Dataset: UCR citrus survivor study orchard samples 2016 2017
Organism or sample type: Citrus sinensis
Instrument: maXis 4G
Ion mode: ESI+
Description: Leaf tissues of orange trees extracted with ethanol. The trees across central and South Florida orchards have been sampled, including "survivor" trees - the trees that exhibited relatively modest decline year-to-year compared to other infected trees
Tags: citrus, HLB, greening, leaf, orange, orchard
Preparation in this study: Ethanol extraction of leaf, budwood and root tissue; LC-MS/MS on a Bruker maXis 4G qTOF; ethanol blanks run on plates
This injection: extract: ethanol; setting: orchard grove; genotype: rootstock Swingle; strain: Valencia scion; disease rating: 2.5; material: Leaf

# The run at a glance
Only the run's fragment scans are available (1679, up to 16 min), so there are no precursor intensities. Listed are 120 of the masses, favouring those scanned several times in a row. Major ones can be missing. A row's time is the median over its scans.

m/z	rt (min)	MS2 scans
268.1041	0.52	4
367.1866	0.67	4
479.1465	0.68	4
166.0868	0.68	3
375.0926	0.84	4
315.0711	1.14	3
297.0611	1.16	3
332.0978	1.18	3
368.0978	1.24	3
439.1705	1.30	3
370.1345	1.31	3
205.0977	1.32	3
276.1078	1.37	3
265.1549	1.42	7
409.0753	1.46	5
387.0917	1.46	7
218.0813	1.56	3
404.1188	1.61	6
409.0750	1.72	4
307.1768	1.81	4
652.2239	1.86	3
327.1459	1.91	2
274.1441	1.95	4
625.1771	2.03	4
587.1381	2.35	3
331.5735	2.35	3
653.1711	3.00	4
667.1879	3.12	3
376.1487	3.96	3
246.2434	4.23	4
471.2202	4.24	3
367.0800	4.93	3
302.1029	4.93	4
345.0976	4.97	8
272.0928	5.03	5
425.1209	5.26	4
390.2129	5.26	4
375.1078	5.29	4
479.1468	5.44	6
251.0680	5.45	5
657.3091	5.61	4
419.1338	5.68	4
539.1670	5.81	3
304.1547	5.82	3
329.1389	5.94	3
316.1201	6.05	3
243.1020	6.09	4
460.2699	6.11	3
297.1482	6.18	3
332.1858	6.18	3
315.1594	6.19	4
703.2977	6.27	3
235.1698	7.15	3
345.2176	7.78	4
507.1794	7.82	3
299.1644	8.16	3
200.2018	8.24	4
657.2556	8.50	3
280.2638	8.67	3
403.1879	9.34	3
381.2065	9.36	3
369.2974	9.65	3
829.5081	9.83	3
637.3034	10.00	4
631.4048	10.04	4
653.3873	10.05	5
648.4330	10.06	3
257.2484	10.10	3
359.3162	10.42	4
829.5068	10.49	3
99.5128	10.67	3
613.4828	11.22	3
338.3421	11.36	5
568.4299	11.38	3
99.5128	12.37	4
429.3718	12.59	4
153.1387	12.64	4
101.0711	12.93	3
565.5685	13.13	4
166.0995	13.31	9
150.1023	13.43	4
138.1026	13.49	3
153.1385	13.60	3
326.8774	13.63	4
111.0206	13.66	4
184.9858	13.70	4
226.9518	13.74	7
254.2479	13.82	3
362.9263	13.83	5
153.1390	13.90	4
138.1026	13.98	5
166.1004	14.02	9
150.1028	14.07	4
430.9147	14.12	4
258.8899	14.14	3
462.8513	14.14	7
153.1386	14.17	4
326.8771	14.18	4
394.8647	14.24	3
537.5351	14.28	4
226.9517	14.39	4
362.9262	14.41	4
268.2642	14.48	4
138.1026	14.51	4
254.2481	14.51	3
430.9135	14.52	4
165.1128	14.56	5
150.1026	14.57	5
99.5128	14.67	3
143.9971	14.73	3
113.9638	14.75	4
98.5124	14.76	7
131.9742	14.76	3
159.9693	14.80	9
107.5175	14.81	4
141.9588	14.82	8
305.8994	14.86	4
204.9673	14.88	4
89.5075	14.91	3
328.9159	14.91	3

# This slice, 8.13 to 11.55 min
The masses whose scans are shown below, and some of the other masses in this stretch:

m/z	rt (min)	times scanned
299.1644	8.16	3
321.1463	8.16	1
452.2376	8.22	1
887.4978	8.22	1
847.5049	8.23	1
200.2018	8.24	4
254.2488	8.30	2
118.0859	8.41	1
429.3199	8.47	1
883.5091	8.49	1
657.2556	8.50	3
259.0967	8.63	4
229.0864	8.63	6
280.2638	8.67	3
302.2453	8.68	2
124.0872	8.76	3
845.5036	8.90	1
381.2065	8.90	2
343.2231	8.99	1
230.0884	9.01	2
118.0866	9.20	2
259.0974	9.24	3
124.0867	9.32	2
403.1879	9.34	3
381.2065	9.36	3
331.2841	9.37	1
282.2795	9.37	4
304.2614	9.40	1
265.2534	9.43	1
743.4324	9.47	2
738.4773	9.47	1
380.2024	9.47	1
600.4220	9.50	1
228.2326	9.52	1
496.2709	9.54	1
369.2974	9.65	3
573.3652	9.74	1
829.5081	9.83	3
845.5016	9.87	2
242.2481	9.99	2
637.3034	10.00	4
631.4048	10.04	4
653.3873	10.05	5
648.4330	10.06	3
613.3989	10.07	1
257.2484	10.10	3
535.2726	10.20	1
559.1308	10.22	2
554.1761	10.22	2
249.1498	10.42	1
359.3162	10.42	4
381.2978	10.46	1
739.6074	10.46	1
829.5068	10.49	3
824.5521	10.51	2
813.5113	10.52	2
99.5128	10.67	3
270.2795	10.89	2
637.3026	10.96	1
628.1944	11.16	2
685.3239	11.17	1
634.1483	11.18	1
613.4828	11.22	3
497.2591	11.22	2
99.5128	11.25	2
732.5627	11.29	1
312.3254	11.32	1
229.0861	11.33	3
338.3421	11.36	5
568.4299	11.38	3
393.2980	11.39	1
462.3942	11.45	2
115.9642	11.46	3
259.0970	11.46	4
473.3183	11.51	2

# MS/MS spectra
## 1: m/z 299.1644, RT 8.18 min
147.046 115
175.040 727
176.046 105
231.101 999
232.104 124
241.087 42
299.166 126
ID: Neutral losses: C5H8 to 231.101. Likely formula C19H22O3 ([M+H]+, ion C19H23O3+). This scan alone may not settle the call. (p = 0.77).
Structure candidates for C19H22O3 [M+H]+, most likely first:
  26% 8-(3',3'-dimethylallyl)-7-(3',3'-dimethylallyloxy)coumarin, CC(C)=CCOc1ccc2ccc(=O)oc2c1CC=C(C)C
  4% 3-[(2E)-3,7-dimethylocta-2,6-dienyl]-4-hydroxychromen-2-one, CC(C)=CCCC(C)=CCc1c(O)c2ccccc2oc1=O
  3% 7-(3-methylbut-2-enoxy)-6-(3-methylbut-2-enyl)chromen-2-one, CC(C)=CCOc1cc2oc(=O)ccc2cc1CC=C(C)C
  67% not listed

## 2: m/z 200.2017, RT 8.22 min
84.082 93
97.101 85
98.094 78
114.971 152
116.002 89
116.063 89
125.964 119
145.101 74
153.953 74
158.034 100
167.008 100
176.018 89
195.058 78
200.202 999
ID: Best ion formula, uncertain: C12H26NO+. This scan alone may not settle the call.

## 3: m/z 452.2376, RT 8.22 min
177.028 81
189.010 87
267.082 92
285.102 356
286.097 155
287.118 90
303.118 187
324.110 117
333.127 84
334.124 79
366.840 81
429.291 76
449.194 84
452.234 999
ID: No confident match or formula.

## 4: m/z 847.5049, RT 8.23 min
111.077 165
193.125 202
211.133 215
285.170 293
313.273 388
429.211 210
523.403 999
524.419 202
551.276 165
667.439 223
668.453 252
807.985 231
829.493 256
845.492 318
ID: No annotation.

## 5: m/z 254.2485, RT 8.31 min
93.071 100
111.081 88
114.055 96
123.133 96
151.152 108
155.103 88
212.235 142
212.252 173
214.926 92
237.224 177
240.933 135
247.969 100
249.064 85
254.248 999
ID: Ion formula C16H32NO+; adduct and structure open. This scan alone may not settle the call.

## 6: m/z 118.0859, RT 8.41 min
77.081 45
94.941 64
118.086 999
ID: Best ion formula, uncertain: C5H12NO2+. This scan alone may not settle the call.

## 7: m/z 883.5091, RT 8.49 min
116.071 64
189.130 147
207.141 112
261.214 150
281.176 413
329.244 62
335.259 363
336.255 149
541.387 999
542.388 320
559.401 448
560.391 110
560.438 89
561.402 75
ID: Best ion formula, uncertain: C46H75O16+. This scan alone may not settle the call.

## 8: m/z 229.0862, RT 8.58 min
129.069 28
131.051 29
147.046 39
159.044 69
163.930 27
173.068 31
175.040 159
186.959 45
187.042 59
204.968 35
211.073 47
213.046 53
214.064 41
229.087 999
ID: Assigned product ions: 175.040 C10H7O3+, 159.044 C10H7O2+. Ion formula C14H13O3+; adduct and structure open.

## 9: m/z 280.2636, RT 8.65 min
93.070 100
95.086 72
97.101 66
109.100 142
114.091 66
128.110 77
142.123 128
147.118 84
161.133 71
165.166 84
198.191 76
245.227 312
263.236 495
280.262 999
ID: Neutral losses: NH3 to 263.236, H2O + NH3 to 245.227. Formula candidates: C18H34NO+ 0.89. If right, neutral C18H33NO, [M+H]+. Under C18H34NO+: fragment formulas: 263.236 C18H31O+, 245.227 C18H29+.

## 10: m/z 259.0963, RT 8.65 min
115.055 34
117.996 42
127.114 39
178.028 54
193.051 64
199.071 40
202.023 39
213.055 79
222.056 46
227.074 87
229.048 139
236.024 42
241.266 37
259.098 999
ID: Neutral losses: C2H6O to 213.055. Fragments: 213.055 C13H9O3+, 115.055 C9H7+. Ion formula C15H15O4+; adduct and structure open.

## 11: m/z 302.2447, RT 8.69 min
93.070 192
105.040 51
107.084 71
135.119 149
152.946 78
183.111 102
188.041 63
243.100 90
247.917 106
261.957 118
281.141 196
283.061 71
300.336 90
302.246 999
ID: Ion formula C18H33NNaO+; adduct and structure open. This ion alone may not settle the call.

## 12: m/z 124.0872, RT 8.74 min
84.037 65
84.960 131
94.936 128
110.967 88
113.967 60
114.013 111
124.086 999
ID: Best ion formula, uncertain: C6H10N3+.

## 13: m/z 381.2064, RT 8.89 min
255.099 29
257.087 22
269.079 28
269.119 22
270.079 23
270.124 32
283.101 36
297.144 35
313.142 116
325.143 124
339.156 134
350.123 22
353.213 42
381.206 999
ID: Ion formula C24H29O4+; adduct and structure open.

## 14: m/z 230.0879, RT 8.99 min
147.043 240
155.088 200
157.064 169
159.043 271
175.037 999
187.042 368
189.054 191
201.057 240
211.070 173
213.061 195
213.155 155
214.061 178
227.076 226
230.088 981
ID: Neutral losses: NH3 to 213.061.

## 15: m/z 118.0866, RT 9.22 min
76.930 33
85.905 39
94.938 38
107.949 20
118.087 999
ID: Best ion formula, uncertain: C5H12NO2+. This scan alone may not settle the call.

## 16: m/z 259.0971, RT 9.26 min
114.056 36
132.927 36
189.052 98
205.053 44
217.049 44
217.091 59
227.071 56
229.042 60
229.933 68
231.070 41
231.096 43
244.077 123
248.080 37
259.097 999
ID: Neutral losses: CH4O to 227.071. Ion formula C15H15O4+; adduct and structure open. This scan alone may not settle the call.

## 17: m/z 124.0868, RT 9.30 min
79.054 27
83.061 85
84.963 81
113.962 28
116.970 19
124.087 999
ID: Ion formula C6H10N3+; adduct and structure open.

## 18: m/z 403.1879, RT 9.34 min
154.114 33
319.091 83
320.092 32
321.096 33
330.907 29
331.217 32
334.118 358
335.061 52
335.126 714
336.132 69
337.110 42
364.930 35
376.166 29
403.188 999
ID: Neutral losses: C5H8 to 335.126. Likely formula C24H28O4 ([M+Na]+, ion C24H28NaO4+). This ion alone may not settle the call. (p = 0.81)

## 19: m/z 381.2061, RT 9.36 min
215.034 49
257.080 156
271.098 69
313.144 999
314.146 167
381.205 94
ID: Comes out with scan 18, and together they fit one molecule, C24H28O4, as [M+Na]+ there and [M+H]+ here. The ion is then C24H29O4+.

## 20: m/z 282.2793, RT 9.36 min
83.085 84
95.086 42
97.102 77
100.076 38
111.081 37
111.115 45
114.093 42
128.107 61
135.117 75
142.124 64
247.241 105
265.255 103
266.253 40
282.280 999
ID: Fragments: 97.102 C7H13+, 83.085 C6H11+. Ion formula C18H36NO+; adduct and structure open.

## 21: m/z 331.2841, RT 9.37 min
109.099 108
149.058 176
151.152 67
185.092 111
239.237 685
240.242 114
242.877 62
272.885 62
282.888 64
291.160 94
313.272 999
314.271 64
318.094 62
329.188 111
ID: Ion formula C19H39O4+; adduct and structure open.

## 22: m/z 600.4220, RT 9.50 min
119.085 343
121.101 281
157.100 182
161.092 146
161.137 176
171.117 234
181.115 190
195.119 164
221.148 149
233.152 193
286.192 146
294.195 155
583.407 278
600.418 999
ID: By mass alone: 171.117 C13H15+, 121.101 C9H13+, 119.085 C9H11+.

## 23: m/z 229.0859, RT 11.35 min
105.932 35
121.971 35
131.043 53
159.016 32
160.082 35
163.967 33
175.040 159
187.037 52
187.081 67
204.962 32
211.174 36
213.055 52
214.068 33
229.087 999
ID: Fragment formulas: 213.055 C13H9O3+, 175.040 C10H7O3+. Ion formula C14H13O3+; adduct and structure open.

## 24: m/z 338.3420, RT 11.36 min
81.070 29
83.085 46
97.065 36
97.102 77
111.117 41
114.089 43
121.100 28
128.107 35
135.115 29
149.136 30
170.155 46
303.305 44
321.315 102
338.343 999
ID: Neutral losses: NH3 to 321.315, H2O + NH3 to 303.305. A weak lead: FA 22:1 amide, C22H43NO, [M+H]+. This scan alone may not settle the call. (p = 0.55)

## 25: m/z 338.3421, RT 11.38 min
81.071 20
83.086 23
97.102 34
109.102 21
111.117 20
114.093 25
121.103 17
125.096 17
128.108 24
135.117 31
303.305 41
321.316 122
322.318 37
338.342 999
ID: Neutral losses: NH3 to 321.316, H2O + NH3 to 303.305. A weak lead: FA 22:1 amide, C22H43NO, [M+H]+. (p = 0.50)

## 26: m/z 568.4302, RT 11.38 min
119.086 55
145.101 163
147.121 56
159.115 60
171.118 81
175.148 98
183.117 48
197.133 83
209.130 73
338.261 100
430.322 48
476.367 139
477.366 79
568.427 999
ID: Neutral losses: C3H9NO2 to 477.366. By mass alone: 171.118 C13H15+, 145.101 C11H13+, 119.086 C9H11+.

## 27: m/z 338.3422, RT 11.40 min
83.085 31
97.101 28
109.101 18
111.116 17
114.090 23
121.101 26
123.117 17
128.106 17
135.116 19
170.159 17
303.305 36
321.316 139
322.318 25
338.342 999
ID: Neutral losses: NH3 to 321.316, H2O + NH3 to 303.305. Fragment formulas: 321.316 C22H41O+, 303.305 C22H39+, 135.116 C10H15+, 121.101 C9H13+, 97.101 C7H13+, 83.085 C6H11+. A weak lead: FA 22:1 amide, C22H43NO, [M+H]+. (p = 0.50)

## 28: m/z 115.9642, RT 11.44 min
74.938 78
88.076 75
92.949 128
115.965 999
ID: Likely inorganic or metal-containing ion. This scan alone may not settle the call. (p = 0.78)

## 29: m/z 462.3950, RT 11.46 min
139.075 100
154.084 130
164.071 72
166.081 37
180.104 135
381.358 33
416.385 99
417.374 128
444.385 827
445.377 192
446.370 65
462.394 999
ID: Neutral losses: H2O to 444.385, CH3NO to 417.374. Best ion formula, uncertain: C29H52NO3+. This scan alone may not settle the call. (p = 0.81)

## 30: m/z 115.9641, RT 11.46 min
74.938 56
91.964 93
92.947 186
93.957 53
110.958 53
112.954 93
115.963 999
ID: Likely inorganic or metal-containing ion. (p = 0.80)

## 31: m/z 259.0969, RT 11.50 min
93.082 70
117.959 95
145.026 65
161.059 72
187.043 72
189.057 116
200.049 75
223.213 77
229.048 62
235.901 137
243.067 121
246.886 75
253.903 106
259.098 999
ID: Best ion formula, uncertain: C15H15O4+.

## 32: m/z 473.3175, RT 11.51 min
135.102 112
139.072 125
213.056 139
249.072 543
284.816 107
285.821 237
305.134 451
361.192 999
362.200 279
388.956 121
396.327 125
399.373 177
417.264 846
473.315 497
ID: Ion formula C29H46O3P+; adduct and structure open. This scan alone may not settle the call.

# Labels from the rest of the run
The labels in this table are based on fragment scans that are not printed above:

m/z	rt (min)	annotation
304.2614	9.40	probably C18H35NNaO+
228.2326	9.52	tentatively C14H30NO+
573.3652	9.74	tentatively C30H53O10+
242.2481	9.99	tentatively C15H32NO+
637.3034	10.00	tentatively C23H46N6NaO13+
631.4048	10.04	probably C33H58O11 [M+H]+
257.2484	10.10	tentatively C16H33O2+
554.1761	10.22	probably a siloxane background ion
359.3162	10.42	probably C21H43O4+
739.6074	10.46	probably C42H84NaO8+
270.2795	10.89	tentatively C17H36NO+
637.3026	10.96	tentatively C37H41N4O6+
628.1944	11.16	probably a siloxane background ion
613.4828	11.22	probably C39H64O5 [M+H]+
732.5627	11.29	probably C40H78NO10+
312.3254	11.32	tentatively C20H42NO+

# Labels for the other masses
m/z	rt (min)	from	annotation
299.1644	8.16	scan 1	probably C19H22O3 [M+H]+
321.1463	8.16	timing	probably [M+Na]+ of the molecule that gives 299.1644 (C19H22O3)
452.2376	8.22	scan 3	unknown
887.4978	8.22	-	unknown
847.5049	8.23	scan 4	unknown
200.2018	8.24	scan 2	tentatively C12H26NO+
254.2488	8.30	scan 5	probably C16H32NO+
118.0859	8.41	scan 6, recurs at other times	tentatively C5H12NO2+ (perhaps background, or a peak's tail)
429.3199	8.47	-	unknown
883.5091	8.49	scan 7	tentatively C46H75O16+
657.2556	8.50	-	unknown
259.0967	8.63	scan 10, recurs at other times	probably C15H15O4+ (perhaps background, or a peak's tail)
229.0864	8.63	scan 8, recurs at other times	probably C14H13O3+ (perhaps background, or a peak's tail)
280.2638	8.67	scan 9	unknown
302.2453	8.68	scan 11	probably C18H33NNaO+
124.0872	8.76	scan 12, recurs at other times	tentatively C6H10N3+ (perhaps background, or a peak's tail)
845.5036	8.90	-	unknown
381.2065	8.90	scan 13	probably C24H29O4+
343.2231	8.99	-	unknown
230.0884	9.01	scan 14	unknown
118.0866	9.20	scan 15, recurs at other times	tentatively C5H12NO2+ (perhaps background, or a peak's tail)
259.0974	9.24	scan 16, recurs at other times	probably C15H15O4+ (perhaps background, or a peak's tail)
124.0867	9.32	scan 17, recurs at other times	probably C6H10N3+ (perhaps background, or a peak's tail)
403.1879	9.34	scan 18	probably C24H28O4 [M+Na]+
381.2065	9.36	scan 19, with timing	probably [M+H]+ of the molecule that gives 403.1879 (C24H28O4)
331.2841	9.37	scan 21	probably C19H39O4+
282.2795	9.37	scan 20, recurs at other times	probably C18H36NO+ (perhaps background, or a peak's tail)
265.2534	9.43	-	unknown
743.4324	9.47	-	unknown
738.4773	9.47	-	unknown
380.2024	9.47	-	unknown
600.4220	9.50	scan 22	unknown
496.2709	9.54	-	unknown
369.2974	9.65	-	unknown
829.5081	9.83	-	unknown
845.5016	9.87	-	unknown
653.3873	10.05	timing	probably [M+Na]+ of the molecule that gives 631.4048 (C33H58O11)
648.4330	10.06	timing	probably [M+NH4]+ of the molecule that gives 631.4048 (C33H58O11)
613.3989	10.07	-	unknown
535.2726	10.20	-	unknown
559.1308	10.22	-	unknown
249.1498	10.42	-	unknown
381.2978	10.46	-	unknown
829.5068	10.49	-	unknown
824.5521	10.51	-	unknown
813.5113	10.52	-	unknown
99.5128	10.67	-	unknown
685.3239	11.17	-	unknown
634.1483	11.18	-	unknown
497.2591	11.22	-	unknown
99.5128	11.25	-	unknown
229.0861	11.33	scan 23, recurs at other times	probably C14H13O3+ (perhaps background, or a peak's tail)
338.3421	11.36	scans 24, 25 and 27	tentatively FA 22:1 amide, C22H43NO [M+H]+, usually a lab contaminant
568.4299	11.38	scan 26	unknown
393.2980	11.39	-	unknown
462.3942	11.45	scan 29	tentatively C29H52NO3+
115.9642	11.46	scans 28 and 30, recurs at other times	probably an inorganic or metal-containing ion (perhaps background, or a peak's tail)
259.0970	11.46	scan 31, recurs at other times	tentatively C15H15O4+ (perhaps background, or a peak's tail)
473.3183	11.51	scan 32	probably C29H46O3P+

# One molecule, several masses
- At 8.16 min, 2 masses probably come from one molecule, C19H22O3: 299.1644 [M+H]+ and 321.1463 [M+Na]+.
- At 9.34 min, 2 masses probably come from one molecule, C24H28O4: 403.1879 [M+Na]+ and 381.2065 [M+H]+.
- At 10.04 min, 3 masses probably come from one molecule, C33H58O11: 631.4048 [M+H]+, 653.3873 [M+Na]+ and 648.4330 [M+NH4]+.